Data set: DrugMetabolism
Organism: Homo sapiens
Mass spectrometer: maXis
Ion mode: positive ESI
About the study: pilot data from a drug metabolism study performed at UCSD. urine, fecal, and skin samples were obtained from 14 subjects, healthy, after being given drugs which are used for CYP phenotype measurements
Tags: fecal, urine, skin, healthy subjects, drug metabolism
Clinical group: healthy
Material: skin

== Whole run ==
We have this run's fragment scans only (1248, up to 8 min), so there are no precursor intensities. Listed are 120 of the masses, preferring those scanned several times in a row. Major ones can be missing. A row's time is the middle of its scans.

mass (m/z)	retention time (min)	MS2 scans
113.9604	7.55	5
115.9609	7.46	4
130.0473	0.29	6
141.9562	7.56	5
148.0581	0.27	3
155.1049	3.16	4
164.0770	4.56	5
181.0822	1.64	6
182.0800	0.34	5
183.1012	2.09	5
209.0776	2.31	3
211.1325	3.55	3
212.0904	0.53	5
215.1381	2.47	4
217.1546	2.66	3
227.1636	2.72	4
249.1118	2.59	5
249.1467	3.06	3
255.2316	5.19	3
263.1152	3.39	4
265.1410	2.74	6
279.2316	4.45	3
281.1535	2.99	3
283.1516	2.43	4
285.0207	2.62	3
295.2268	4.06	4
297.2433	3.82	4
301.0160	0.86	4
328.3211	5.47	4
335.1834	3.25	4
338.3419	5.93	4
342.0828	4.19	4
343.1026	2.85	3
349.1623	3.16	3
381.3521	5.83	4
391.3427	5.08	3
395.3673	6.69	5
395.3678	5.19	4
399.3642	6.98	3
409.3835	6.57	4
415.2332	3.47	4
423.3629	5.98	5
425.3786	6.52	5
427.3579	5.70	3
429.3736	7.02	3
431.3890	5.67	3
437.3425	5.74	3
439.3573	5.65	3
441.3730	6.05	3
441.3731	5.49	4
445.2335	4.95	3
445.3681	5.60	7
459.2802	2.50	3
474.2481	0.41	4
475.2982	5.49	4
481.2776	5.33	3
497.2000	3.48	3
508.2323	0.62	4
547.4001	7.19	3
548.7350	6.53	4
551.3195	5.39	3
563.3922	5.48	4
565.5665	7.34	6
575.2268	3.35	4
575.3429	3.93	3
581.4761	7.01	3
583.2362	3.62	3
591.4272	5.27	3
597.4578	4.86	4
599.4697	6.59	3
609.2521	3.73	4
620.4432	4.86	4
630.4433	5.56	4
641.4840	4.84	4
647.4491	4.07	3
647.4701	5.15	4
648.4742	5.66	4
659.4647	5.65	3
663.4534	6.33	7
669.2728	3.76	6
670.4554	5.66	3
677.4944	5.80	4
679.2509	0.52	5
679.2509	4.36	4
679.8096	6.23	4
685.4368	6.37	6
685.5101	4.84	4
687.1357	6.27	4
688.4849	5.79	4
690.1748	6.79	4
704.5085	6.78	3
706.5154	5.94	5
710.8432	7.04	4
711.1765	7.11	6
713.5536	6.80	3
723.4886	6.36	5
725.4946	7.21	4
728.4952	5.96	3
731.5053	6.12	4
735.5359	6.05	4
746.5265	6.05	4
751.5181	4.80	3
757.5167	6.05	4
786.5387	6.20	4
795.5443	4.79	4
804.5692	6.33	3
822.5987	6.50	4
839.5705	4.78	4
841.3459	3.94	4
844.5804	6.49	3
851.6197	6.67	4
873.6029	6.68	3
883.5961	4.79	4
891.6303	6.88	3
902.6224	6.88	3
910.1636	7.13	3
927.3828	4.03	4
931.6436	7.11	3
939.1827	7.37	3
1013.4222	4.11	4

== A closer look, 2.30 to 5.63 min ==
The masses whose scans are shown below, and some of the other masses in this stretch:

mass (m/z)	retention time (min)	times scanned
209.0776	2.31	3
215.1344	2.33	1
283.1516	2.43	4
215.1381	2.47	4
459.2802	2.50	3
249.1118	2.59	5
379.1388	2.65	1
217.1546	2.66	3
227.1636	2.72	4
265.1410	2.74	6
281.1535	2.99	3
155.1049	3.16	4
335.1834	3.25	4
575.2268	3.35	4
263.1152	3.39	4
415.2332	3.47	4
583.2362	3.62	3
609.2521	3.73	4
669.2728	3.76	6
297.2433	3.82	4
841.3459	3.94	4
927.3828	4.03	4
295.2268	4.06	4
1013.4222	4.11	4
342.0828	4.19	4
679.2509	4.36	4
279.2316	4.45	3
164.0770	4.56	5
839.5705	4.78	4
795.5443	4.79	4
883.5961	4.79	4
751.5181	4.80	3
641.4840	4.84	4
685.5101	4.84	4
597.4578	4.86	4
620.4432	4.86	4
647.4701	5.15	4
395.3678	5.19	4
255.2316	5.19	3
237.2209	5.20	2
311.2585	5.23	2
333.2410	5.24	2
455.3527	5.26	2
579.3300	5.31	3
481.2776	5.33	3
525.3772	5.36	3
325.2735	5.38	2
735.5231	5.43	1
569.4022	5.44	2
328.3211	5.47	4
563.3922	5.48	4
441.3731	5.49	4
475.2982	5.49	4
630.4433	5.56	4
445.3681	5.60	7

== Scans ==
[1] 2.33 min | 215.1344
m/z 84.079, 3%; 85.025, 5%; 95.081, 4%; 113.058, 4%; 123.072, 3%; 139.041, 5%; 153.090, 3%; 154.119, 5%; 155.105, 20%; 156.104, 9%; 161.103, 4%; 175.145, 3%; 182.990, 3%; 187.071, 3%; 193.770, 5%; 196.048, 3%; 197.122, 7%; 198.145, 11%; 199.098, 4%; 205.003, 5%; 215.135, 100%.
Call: Losses from the precursor: H2O to 197.122, 3 H2O to 161.103.

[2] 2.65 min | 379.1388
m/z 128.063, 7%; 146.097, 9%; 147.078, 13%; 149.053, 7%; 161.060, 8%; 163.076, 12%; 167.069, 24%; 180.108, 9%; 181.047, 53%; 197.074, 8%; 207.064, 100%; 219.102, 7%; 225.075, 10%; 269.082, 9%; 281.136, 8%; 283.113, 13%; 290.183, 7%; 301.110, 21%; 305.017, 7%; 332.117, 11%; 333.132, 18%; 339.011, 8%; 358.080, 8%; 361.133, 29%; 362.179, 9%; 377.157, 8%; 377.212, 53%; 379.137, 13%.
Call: Ion formula probably C19H23O8+. Estimated probability 0.61.
Peak formulas, by exact mass:
- 161.060 C10H9O2+
- 163.076 C10H11O2+
- 167.069 C9H11O3+
- 181.047 C9H9O4+
- 207.064 C11H11O4+
- 219.102 C13H15O3+
- 225.075 C11H13O5+
- 269.082 C16H13O4+
- 281.136 C15H21O5+
- 333.132 C18H21O6+
- 379.137 C19H23O8+ (precursor)

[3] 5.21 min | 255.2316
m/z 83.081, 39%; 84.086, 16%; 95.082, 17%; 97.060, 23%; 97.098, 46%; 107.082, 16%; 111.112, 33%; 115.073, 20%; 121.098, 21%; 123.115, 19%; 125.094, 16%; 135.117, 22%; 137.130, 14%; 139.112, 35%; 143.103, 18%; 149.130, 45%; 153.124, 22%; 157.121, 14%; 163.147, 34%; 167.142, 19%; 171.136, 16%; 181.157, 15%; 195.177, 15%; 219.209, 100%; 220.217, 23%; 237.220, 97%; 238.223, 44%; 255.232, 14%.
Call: Composition C16H31O2+; not identified further. Some main peaks are unassigned, so the spectrum may be mixed.

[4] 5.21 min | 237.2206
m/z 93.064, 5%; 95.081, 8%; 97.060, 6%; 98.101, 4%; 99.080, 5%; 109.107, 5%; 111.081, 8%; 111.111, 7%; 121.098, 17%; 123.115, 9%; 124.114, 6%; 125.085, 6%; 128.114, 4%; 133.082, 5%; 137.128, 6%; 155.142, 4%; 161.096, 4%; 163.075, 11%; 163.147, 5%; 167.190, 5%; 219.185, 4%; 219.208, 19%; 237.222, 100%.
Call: Likely formula C16H28O ([M+H]+, ion C16H29O+).

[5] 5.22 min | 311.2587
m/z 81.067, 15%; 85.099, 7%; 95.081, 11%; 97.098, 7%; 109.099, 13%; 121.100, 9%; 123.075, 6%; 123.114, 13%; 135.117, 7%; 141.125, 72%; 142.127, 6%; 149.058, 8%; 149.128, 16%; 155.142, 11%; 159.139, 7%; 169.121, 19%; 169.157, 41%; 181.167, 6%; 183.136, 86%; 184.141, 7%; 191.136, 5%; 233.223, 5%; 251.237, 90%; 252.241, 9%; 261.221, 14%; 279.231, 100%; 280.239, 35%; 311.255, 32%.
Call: A weak lead: FA 18:2;O methyl ester, C19H34O3, [M+H]+. Estimated probability 0.50.
Peak formulas, by exact mass:
- 85.099 C6H13+
- 109.099 C8H13+
- 121.100 C9H13+
- 135.117 C10H15+
- 155.142 C10H19O+
- 169.121 C10H17O2+
- 169.157 C11H21O+
- 183.136 C11H19O2+
- 233.223 C17H29+
- 251.237 C17H31O+
- 261.221 C18H29O+
- 279.231 C18H31O2+
- 311.255 C19H35O3+ (precursor)

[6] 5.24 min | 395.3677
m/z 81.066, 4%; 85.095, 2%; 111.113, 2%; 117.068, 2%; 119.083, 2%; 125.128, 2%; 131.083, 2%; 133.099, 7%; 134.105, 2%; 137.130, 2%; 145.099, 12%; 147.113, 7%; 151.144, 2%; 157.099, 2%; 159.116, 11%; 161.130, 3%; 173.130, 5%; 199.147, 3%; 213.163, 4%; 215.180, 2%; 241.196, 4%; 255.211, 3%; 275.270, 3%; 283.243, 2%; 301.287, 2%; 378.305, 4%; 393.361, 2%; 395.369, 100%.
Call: Ion formula probably C29H47+. Estimated probability 0.80.
Peak formulas, by exact mass:
- 117.068 C9H9+
- 119.083 C9H11+
- 145.099 C11H13+
- 159.116 C12H15+
- 161.130 C12H17+
- 173.130 C13H17+
- 199.147 C15H19+
- 213.163 C16H21+
- 215.180 C16H23+
- 241.196 C18H25+
- 255.211 C19H27+
- 275.270 C20H35+
- 283.243 C21H31+
- 301.287 C22H37+

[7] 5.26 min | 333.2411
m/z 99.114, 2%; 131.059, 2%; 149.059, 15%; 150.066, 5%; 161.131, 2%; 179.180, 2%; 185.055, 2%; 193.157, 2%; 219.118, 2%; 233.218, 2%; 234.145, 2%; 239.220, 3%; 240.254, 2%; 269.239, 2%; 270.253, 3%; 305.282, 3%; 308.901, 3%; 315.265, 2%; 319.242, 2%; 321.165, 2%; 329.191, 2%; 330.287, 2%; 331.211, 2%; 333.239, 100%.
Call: Appears at about the same time as scan 5, and together they fit one molecule, C19H34O3, as [M+H]+ there and [M+Na]+ here. So this ion is probably C19H34NaO3+.

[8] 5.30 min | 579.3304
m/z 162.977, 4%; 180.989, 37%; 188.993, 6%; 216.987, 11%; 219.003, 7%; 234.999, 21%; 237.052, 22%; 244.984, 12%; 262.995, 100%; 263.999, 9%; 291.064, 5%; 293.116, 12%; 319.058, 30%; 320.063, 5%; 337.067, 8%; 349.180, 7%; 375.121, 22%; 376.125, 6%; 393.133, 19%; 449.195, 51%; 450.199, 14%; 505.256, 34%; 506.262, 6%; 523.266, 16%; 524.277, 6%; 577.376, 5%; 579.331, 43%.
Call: Ion formula probably C28H52O10P+. Estimated probability 0.67.
Peak formulas, by exact mass:
- 162.977 C4H4O5P+
- 180.989 C4H6O6P+
- 188.993 C6H6O5P+
- 216.987 C7H6O6P+
- 219.003 C7H8O6P+
- 234.999 C7H8O7P+
- 244.984 C8H6O7P+
- 337.067 C12H18O9P+
- 393.133 C16H26O9P+
- 449.195 C20H34O9P+
- 505.256 C24H42O9P+
- 523.266 C24H44O10P+
- 579.331 C28H52O10P+ (precursor)

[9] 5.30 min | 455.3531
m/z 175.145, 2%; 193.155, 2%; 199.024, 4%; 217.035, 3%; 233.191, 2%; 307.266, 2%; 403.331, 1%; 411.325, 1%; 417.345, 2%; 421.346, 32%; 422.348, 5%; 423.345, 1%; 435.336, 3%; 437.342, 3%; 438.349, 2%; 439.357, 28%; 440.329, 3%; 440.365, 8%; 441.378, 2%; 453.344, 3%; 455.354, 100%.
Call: Ion formula probably C30H47O3+. A better scan would help confirm this.

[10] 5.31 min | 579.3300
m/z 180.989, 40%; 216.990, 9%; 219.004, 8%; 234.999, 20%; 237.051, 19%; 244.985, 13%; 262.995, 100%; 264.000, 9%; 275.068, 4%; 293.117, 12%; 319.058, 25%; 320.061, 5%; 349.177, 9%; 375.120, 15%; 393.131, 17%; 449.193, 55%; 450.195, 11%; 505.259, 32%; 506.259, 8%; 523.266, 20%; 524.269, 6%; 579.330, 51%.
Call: Ion formula probably C28H52O10P+. Estimated probability 0.67.
Peak formulas, by exact mass:
- 180.989 C4H6O6P+
- 216.990 C7H6O6P+
- 219.004 C7H8O6P+
- 244.985 C8H6O7P+
- 293.117 C19H17O3+
- 349.177 C16H30O6P+
- 393.131 C16H26O9P+
- 449.193 C20H34O9P+
- 505.259 C24H42O9P+
- 523.266 C24H44O10P+
- 579.330 C28H52O10P+ (precursor)

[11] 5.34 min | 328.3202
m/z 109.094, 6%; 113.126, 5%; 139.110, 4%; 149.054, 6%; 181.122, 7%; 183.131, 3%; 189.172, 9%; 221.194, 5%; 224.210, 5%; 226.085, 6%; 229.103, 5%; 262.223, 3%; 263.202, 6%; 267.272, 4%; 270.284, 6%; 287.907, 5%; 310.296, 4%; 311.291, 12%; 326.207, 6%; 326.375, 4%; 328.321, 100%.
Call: Ion formula probably C20H42NO2+.

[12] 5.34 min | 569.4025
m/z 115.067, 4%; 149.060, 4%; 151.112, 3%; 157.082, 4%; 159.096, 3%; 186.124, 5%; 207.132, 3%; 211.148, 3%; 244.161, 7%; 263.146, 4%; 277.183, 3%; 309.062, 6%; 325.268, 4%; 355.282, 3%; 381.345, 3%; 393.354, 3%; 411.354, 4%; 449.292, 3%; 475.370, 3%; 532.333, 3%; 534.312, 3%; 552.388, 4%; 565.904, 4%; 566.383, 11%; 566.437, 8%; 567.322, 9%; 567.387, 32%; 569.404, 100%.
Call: Unknown.

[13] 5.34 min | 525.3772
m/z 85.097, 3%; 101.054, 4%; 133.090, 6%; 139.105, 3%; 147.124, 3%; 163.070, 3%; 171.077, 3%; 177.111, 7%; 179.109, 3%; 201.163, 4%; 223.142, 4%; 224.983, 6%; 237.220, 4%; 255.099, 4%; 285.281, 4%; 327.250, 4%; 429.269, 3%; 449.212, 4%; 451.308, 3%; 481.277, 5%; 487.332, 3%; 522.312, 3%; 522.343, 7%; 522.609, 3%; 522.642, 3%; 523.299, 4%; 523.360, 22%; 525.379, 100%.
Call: Ion formula probably C28H54NaO7+. A better scan would help confirm this.

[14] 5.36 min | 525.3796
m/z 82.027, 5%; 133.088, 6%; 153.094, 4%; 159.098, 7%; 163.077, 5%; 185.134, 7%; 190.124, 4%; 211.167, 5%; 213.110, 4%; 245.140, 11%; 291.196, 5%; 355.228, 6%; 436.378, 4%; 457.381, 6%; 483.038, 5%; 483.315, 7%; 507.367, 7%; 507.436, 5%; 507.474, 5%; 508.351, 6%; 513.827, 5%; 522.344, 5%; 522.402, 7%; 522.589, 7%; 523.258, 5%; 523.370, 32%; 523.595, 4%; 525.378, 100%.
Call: Ion formula probably C28H54NaO7+. A better scan would help confirm this.

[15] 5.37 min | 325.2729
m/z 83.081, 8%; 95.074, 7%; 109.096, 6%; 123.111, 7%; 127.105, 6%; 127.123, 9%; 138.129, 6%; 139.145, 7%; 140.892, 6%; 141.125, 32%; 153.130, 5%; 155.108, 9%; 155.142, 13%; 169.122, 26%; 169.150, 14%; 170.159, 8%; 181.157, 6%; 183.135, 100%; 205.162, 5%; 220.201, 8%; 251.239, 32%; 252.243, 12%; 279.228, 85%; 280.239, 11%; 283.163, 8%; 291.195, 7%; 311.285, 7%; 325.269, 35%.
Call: Likely formula C20H36O3 ([M+H]+, ion C20H37O3+).

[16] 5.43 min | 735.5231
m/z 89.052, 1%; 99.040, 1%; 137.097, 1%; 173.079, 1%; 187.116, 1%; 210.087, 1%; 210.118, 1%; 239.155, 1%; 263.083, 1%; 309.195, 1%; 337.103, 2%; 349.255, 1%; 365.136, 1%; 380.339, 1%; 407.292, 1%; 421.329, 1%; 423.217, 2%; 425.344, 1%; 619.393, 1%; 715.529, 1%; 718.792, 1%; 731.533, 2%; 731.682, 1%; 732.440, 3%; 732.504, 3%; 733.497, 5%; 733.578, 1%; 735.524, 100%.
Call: Ion formula probably C37H76NaO12+. Another ion of the same compound would help confirm this.

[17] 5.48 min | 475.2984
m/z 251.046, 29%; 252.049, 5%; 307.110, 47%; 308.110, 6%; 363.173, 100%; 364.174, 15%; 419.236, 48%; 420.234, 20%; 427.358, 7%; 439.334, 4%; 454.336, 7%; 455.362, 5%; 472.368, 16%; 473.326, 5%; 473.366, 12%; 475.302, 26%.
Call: Tentatively bis(2,4-ditert-butylphenyl) hydrogen phosphate, CC(C)(C)c1ccc(OP(=O)(O)Oc2ccc(C(C)(C)C)cc2C(C)(C)C)c(C(C)(C)C)c1 (C28H43O4P, [M+H]+). A better scan would help confirm this. Estimated probability 0.53.
Peak formulas, by exact mass:
- 307.110 C16H20O4P+
- 363.173 C20H28O4P+
- 419.236 C24H36O4P+
Chance of each structure for C28H43O4P [M+H]+:
- bis(2,4-ditert-butylphenyl) hydrogen phosphate, CC(C)(C)c1ccc(OP(=O)(O)Oc2ccc(C(C)(C)C)cc2C(C)(C)C)c(C(C)(C)C)c1 (0.53)
- bis(3,5-ditert-butylphenyl) hydrogen phosphate, CC(C)(C)c1cc(OP(=O)(O)Oc2cc(C(C)(C)C)cc(C(C)(C)C)c2)cc(C(C)(C)C)c1 (0.03)
- something else (0.44)

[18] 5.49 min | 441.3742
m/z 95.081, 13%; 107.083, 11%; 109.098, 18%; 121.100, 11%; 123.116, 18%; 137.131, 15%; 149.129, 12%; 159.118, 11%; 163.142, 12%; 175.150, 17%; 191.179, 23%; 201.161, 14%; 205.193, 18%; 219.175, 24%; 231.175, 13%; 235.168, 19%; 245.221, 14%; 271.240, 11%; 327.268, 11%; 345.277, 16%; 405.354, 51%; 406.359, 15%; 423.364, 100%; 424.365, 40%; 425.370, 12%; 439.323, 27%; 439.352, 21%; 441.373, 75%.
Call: Likely formula C30H48O2 ([M+H]+, ion C30H49O2+). Estimated probability 0.85.
Peak formulas, by exact mass:
- 107.083 C8H11+
- 121.100 C9H13+
- 123.116 C9H15+
- 137.131 C10H17+
- 159.118 C12H15+
- 191.179 C14H23+
- 201.161 C15H21+
- 205.193 C15H25+
- 219.175 C15H23O+
- 231.175 C16H23O+
- 235.168 C15H23O2+
- 271.240 C20H31+
- 327.268 C23H35O+
- 345.277 C23H37O2+
- 423.364 C30H47O+
- 441.373 C30H49O2+ (precursor)
Chance of each structure:
- Protopanaxatriol, CC(C)=CCCC(C)(O)C1CCC2(C)C1C(O)CC1C3(C)CCC(O)C(C)(C)C3C(O)CC12C as [M+H-2H2O]+ (0.15)
- CC1(C)CCC2(C)CCC3(C)C(=CC=C4C5(C)CC(O)C(O)C(C)(C)C5CCC43C)C2C1 as [M+H]+ (0.05)
- CC1(C)CCC2(C)CCC3(C)C(=CCC4C5(C)C(=O)CC(O)C(C)(C)C5CCC43C)C2C1 as [M+H]+ (0.03)
- something else (0.77)

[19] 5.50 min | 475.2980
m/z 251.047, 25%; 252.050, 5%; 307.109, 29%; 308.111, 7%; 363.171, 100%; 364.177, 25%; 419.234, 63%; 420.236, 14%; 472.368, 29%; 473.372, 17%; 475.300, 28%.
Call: Tentatively bis(2,4-ditert-butylphenyl) hydrogen phosphate, CC(C)(C)c1ccc(OP(=O)(O)Oc2ccc(C(C)(C)C)cc2C(C)(C)C)c(C(C)(C)C)c1 (C28H43O4P, [M+H]+). Estimated probability 0.54. Likely class: Organic phosphoric acids and derivatives.
Peak formulas, by exact mass:
- 307.109 C16H20O4P+
- 363.171 C20H28O4P+
- 419.234 C24H36O4P+
- 475.300 C28H44O4P+ (precursor)
Chance of each structure for C28H43O4P [M+H]+:
- bis(2,4-ditert-butylphenyl) hydrogen phosphate, CC(C)(C)c1ccc(OP(=O)(O)Oc2ccc(C(C)(C)C)cc2C(C)(C)C)c(C(C)(C)C)c1 (0.54)
- something else (0.46)

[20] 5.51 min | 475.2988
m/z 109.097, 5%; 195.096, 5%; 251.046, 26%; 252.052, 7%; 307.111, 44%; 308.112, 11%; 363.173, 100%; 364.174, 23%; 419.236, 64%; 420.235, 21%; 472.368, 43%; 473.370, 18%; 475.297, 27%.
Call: Tentatively bis(2,4-ditert-butylphenyl) hydrogen phosphate, CC(C)(C)c1ccc(OP(=O)(O)Oc2ccc(C(C)(C)C)cc2C(C)(C)C)c(C(C)(C)C)c1 (C28H43O4P, [M+H]+). Estimated probability 0.57.
Peak formulas, by exact mass:
- 307.111 C16H20O4P+
- 363.173 C20H28O4P+
- 419.236 C24H36O4P+
- 475.297 C28H44O4P+ (precursor)
Chance of each structure for C28H43O4P [M+H]+:
- bis(2,4-ditert-butylphenyl) hydrogen phosphate, CC(C)(C)c1ccc(OP(=O)(O)Oc2ccc(C(C)(C)C)cc2C(C)(C)C)c(C(C)(C)C)c1 (0.57)
- bis(3,5-ditert-butylphenyl) hydrogen phosphate, CC(C)(C)c1cc(OP(=O)(O)Oc2cc(C(C)(C)C)cc(C(C)(C)C)c2)cc(C(C)(C)C)c1 (0.04)
- something else (0.39)

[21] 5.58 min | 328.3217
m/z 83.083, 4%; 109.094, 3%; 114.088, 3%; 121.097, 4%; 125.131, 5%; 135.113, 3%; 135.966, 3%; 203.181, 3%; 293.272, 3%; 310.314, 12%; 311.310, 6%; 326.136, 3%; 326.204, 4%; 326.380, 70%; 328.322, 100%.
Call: Ion formula probably C20H42NO2+.

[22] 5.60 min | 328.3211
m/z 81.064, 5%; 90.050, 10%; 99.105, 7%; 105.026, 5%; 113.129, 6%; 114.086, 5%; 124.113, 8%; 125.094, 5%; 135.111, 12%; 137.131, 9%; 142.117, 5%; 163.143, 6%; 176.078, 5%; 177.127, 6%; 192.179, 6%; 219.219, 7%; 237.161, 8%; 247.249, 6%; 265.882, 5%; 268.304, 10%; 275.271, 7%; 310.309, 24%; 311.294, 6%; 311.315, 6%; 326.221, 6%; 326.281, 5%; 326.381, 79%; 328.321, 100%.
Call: Ion formula probably C20H42NO2+.

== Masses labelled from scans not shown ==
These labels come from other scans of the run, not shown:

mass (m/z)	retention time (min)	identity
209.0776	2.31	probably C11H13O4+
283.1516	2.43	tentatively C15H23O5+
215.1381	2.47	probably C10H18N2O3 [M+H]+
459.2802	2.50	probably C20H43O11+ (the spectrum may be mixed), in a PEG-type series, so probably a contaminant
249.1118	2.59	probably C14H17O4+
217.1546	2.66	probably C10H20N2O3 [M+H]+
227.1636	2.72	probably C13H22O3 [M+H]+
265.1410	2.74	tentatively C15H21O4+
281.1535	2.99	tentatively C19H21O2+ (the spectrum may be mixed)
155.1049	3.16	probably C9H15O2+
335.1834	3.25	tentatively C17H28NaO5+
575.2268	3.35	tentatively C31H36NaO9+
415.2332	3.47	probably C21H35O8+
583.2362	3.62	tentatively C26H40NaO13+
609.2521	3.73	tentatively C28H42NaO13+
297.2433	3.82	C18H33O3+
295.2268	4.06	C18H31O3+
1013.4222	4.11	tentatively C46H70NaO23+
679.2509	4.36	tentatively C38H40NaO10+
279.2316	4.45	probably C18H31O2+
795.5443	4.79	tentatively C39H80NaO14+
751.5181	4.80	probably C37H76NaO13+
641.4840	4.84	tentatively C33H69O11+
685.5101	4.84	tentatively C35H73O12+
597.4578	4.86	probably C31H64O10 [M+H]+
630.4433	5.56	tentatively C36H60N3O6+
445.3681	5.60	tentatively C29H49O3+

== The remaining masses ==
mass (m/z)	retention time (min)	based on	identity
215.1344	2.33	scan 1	unknown
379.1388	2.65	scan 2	tentatively C19H23O8+
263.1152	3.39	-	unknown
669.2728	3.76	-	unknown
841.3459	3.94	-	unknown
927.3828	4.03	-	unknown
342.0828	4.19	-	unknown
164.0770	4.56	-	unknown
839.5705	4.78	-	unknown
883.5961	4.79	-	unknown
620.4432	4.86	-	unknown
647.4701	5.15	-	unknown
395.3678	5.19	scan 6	tentatively C29H47+
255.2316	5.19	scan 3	probably C16H31O2+ (the spectrum may be mixed)
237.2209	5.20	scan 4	probably C16H28O [M+H]+
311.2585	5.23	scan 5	tentatively FA 18:2;O methyl ester, C19H34O3 [M+H]+
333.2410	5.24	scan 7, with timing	probably [M+Na]+ of the molecule that gives 311.2585 (tentatively FA 18:2;O methyl ester)
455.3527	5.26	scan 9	tentatively C30H47O3+
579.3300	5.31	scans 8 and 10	tentatively C28H52O10P+
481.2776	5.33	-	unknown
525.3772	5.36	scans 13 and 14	tentatively C28H54NaO7+
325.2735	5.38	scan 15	probably C20H36O3 [M+H]+
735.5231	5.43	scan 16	tentatively C37H76NaO12+
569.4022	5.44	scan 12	unknown
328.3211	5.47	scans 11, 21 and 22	tentatively C20H42NO2+
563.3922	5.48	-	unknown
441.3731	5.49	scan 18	probably C30H48O2 [M+H]+
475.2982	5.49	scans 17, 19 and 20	tentatively bis(2,4-ditert-butylphenyl) hydrogen phosphate, C28H43O4P [M+H]+, usually a lab contaminant

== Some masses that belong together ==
- At 5.23 min, 2 masses probably come from one molecule, tentatively FA 18:2;O methyl ester (C19H34O3): 311.2585 [M+H]+ and 333.2410 [M+Na]+.